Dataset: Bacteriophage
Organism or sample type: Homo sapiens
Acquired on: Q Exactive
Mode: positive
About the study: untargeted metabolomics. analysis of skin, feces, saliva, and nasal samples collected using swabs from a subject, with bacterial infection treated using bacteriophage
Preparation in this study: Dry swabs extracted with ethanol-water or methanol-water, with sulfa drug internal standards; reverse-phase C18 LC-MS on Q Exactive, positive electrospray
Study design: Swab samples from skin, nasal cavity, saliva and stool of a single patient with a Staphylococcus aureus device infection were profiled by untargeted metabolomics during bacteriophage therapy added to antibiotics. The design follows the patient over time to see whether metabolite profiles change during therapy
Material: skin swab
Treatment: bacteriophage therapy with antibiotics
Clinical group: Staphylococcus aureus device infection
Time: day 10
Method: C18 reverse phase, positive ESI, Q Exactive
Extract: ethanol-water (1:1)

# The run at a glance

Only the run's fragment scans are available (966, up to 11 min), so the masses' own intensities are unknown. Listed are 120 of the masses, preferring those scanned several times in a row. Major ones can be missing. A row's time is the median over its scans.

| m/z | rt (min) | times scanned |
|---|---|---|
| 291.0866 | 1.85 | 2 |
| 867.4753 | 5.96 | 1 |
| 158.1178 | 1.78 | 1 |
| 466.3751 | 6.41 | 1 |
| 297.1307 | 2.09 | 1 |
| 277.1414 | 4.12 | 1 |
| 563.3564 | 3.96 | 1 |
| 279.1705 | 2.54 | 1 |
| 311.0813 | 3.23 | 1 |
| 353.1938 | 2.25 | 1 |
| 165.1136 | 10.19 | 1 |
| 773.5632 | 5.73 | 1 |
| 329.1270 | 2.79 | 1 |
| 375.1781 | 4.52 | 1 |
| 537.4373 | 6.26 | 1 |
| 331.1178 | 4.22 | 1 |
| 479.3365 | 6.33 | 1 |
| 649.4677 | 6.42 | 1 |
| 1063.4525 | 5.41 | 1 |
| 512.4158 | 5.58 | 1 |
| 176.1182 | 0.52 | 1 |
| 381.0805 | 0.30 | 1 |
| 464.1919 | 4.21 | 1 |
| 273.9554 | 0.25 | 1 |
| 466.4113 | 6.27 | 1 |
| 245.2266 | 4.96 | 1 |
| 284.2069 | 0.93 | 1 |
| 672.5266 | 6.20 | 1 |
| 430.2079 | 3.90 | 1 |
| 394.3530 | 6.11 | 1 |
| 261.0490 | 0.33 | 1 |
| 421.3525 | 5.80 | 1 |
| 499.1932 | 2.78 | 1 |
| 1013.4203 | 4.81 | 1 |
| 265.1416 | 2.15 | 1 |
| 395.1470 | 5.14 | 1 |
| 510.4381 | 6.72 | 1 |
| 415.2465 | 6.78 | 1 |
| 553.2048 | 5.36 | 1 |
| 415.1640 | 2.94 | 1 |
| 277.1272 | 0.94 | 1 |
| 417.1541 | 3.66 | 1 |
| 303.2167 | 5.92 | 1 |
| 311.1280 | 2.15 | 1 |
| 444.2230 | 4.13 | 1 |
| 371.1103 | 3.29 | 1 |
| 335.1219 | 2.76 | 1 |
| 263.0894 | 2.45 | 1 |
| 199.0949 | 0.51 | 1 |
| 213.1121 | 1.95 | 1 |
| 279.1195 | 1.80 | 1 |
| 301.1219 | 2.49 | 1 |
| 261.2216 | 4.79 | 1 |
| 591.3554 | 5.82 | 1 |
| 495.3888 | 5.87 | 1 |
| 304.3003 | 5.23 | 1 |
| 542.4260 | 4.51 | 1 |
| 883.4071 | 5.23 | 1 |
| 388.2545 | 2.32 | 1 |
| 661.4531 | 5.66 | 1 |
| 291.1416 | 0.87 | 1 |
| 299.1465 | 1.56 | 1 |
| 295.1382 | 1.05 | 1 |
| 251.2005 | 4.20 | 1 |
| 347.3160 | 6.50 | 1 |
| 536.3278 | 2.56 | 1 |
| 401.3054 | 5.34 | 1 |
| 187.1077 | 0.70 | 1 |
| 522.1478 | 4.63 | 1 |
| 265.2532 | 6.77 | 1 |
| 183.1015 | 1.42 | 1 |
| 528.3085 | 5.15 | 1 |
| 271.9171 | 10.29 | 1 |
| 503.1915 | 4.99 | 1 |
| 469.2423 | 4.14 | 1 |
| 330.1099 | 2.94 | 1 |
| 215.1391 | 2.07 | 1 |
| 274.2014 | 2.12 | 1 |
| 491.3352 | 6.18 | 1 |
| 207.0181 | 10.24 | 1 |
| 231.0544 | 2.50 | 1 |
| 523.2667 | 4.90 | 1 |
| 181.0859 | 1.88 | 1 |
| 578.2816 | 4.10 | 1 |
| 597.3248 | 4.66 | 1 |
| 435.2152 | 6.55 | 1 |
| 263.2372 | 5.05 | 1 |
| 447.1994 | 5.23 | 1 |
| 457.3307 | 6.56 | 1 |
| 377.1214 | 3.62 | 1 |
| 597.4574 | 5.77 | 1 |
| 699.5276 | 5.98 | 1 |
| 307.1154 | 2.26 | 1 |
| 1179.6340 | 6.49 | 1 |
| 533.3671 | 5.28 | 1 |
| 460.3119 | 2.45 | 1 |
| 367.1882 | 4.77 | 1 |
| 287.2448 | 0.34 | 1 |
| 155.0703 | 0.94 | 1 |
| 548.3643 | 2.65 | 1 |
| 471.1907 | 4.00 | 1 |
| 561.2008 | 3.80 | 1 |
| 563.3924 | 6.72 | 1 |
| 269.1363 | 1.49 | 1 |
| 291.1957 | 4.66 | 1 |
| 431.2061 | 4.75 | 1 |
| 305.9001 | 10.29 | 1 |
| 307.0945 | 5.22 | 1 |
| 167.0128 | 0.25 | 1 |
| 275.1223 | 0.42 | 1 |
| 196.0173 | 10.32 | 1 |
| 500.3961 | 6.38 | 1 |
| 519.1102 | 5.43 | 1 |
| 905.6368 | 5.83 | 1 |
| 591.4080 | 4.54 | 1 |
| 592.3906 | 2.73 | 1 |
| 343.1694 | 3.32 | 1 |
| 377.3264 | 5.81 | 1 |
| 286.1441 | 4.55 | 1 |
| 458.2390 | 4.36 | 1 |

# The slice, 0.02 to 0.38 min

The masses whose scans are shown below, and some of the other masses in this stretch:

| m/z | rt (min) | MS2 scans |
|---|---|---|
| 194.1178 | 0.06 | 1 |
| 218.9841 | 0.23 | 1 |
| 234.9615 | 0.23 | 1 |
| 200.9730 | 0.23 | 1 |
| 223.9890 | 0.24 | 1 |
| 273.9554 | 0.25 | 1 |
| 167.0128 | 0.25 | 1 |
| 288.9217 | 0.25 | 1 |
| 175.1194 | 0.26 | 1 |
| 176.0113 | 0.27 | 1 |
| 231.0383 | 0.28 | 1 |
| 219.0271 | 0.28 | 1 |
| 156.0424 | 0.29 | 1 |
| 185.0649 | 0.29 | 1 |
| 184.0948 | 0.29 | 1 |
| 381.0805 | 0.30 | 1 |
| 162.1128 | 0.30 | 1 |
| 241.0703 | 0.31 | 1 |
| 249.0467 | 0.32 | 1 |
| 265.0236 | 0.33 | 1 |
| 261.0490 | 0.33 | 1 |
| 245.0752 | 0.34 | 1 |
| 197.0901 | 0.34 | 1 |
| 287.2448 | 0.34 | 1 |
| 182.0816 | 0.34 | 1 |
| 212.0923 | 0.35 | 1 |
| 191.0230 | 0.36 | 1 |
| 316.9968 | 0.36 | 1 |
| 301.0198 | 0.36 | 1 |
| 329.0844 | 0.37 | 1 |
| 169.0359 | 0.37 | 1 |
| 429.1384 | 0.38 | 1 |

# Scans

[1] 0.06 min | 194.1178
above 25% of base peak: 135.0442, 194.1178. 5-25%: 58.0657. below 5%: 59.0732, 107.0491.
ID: C11H16NO2+; most likely C11H16NO2 as [M]+. No structure assigned.
Ranked candidates for C11H16NO2 [M]+: (4-carboxyphenyl)methyl-trimethylazanium, C[N+](C)(C)Cc1ccc(C(=O)O)cc1: 52%; (3-carboxyphenyl)methyl-trimethylazanium, C[N+](C)(C)Cc1cccc(C(=O)O)c1: 6%; none of these: 42%
Annotated peaks: 58.0657 C3H8N+ (loss of C8H8O2); 107.0491 C7H7O+ (loss of C4H9NO); 135.0442 C8H7O2+ (loss of C3H9N); 194.1178 C11H16NO2+ precursor

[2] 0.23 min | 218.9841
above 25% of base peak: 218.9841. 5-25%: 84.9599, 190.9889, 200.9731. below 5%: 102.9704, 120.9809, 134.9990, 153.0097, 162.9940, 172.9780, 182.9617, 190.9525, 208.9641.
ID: Reads as calcium adduct ion (CaC8H5NO4+).

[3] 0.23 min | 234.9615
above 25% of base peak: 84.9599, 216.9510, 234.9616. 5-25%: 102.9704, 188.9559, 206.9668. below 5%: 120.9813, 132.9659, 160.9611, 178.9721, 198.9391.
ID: Likely inorganic or metal-containing ion.

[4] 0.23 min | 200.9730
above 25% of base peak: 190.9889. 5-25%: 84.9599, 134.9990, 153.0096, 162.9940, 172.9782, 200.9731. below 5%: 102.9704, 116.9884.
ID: Reads as calcium adduct ion (CaC8H3NO3+).

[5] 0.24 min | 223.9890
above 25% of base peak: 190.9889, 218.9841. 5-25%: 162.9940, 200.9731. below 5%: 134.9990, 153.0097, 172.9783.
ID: Likely metal adduct ion.

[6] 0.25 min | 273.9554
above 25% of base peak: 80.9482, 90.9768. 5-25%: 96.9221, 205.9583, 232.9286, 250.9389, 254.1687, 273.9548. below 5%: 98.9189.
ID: Likely inorganic or metal-containing ion.

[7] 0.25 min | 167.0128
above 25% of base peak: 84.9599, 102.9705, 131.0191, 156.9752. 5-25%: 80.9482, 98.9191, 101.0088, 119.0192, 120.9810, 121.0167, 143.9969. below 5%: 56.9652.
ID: Likely inorganic or metal-containing ion.

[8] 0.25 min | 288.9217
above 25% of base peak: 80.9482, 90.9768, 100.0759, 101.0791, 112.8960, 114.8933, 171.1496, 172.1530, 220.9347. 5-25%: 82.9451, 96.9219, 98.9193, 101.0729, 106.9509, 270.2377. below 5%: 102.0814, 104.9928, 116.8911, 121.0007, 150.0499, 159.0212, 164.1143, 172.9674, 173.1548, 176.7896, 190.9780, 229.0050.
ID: Likely inorganic or metal-containing ion.

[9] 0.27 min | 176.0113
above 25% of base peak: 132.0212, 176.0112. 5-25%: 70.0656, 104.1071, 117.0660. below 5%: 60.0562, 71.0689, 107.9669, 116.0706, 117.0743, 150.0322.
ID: Precursor loses CO2 to 132.0212.

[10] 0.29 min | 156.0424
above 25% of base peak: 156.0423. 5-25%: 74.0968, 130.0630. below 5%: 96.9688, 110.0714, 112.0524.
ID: No annotation.

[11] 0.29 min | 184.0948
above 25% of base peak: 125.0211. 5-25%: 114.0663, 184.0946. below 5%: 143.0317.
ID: [M+Na]+ of C7H15NO3; best candidate, uncertain: Carnitine, C[N+](C)(C)CC(O)CC(=O)O.
Ranked candidates for C7H16NO3 [M+Na]+: Carnitine, C[N+](C)(C)CC(O)CC(=O)O: 64%; none of these: 36%
Annotated peaks: 125.0211 C4H6NaO3+ (loss of C3H9N); 184.0946 C7H15NNaO3+ precursor

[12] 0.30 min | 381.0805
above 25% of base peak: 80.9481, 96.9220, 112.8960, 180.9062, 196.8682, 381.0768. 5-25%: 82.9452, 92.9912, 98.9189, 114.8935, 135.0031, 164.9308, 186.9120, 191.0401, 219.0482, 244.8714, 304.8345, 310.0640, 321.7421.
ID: Likely inorganic or metal-containing ion.

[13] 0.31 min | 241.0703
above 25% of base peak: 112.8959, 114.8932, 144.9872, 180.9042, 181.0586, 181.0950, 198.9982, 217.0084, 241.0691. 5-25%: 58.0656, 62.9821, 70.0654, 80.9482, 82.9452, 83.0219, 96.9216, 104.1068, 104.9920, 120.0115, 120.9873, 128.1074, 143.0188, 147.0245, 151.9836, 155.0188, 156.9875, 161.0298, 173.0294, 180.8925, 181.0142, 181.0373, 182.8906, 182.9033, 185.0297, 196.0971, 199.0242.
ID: Precursor loses C3H6 to 199.0242. Small ions: 70.0654 C4H8N+, 58.0656 C3H8N+.

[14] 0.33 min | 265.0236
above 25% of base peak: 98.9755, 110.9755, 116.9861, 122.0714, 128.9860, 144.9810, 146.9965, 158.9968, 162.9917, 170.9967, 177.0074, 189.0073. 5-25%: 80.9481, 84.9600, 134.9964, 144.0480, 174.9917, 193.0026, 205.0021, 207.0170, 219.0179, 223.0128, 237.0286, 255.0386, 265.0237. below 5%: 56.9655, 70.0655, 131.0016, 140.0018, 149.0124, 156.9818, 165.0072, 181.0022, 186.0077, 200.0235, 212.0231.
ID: Reads as calcium adduct ion (CaC7H13O8+).

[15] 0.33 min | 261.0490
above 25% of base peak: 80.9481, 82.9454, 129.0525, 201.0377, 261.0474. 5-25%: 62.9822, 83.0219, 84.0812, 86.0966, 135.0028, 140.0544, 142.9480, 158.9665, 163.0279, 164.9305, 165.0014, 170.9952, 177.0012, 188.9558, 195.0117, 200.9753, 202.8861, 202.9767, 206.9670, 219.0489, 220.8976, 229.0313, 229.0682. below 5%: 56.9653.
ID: Unknown.

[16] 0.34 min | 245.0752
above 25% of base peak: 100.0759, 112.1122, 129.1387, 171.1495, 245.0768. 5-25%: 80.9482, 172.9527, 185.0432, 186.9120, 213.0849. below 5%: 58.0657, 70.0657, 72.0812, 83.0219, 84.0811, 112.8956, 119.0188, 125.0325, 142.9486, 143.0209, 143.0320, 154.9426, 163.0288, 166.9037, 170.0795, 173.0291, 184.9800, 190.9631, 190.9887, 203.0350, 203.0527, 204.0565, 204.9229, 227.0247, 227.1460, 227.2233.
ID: Small ions: 100.0759 C5H10NO+, 84.0811 C5H10N+, 58.0657 C3H8N+.

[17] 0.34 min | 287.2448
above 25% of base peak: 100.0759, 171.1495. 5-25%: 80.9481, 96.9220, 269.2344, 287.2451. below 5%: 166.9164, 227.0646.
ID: Likely N1,N12-Diacetylspermine, CC(=O)NCCCNCCCCNCCCNC(C)=O (C14H30N4O2, [M+H]+).
Ranked candidates for C14H30N4O2 [M+H]+: N1,N12-Diacetylspermine, CC(=O)NCCCNCCCCNCCCNC(C)=O: 72%; none of these: 28%
Annotated peaks: 100.0759 C5H10NO+ (piece *CCCNC(C)=O); 171.1495 C9H19N2O+ (piece *CCCCNCCCNC(C)=O); 269.2344 C14H29N4O+ (loss of H2O); 287.2451 C14H31N4O2+ precursor

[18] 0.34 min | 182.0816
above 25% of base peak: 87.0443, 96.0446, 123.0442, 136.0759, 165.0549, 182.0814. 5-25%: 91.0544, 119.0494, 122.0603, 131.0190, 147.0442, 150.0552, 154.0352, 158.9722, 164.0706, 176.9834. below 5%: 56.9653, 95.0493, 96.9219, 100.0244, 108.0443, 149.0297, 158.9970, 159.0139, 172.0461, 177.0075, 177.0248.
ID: Likely Tyrosine, NC(Cc1ccc(O)cc1)C(=O)O (C9H11NO3, [M+H]+). Likely class: Carboxylic acids and derivatives.
Ranked candidates for C9H11NO3 [M+H]+: Tyrosine, NC(Cc1ccc(O)cc1)C(=O)O: 88%; none of these: 12%
Annotated peaks: 87.0443 C4H7O2+ (loss of C5H5NO); 91.0544 C7H7+ benzyl/tropylium; 96.0446 C5H6NO+ (loss of C4H6O2); 119.0494 C8H7O+ (loss of CH5NO2); 122.0603 C7H8NO+ (loss of C2H4O2); 123.0442 C7H7O2+ (loss of C2H5NO); 136.0759 C8H10NO+ tyrosine immonium; 147.0442 C9H7O2+ (loss of H2O + NH3); 150.0552 C8H8NO2+ (loss of CH4O); 164.0706 C9H10NO2+ (loss of H2O); 165.0549 C9H9O3+ (loss of NH3); 182.0814 C9H12NO3+ precursor

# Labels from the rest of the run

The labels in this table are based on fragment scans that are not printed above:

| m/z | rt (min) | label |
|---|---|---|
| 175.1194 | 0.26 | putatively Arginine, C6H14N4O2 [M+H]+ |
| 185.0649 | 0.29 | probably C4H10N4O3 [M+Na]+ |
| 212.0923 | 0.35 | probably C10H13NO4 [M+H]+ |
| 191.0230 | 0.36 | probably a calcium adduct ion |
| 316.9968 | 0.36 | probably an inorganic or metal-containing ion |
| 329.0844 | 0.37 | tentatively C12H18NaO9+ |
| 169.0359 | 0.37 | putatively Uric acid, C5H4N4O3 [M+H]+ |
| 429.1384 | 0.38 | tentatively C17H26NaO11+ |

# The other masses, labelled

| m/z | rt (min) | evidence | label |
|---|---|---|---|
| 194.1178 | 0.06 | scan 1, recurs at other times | probably C11H16NO2 [M]+ (perhaps background, or a peak's tail) |
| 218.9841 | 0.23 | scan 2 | probably a calcium adduct ion |
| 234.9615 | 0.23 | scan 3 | probably an inorganic or metal-containing ion |
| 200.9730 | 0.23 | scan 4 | probably a calcium adduct ion |
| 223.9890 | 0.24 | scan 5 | probably a metal adduct ion |
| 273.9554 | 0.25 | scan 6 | probably an inorganic or metal-containing ion |
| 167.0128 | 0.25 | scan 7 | probably an inorganic or metal-containing ion |
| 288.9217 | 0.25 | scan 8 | probably an inorganic or metal-containing ion |
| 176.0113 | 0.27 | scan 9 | no label |
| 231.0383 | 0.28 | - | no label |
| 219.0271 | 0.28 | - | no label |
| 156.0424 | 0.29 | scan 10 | no label |
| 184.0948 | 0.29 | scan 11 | tentatively Carnitine, C7H15NO3 [M+Na]+ |
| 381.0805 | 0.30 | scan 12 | probably an inorganic or metal-containing ion |
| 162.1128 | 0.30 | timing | probably [M+H]+ of the molecule that gives 184.0948 (tentatively Carnitine) |
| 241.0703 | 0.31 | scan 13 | no label |
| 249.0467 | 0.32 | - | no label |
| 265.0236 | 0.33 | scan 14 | probably a calcium adduct ion |
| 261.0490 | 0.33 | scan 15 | no label |
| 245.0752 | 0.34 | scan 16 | no label |
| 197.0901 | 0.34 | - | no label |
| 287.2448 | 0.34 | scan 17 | likely N1,N12-Diacetylspermine, C14H30N4O2 [M+H]+ |
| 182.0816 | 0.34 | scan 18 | likely Tyrosine, C9H11NO3 [M+H]+ |
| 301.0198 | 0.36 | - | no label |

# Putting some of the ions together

- At 0.29 min, 2 masses probably come from one molecule, tentatively Carnitine (C7H15NO3): 184.0948 [M+Na]+ and 162.1128 [M+H]+.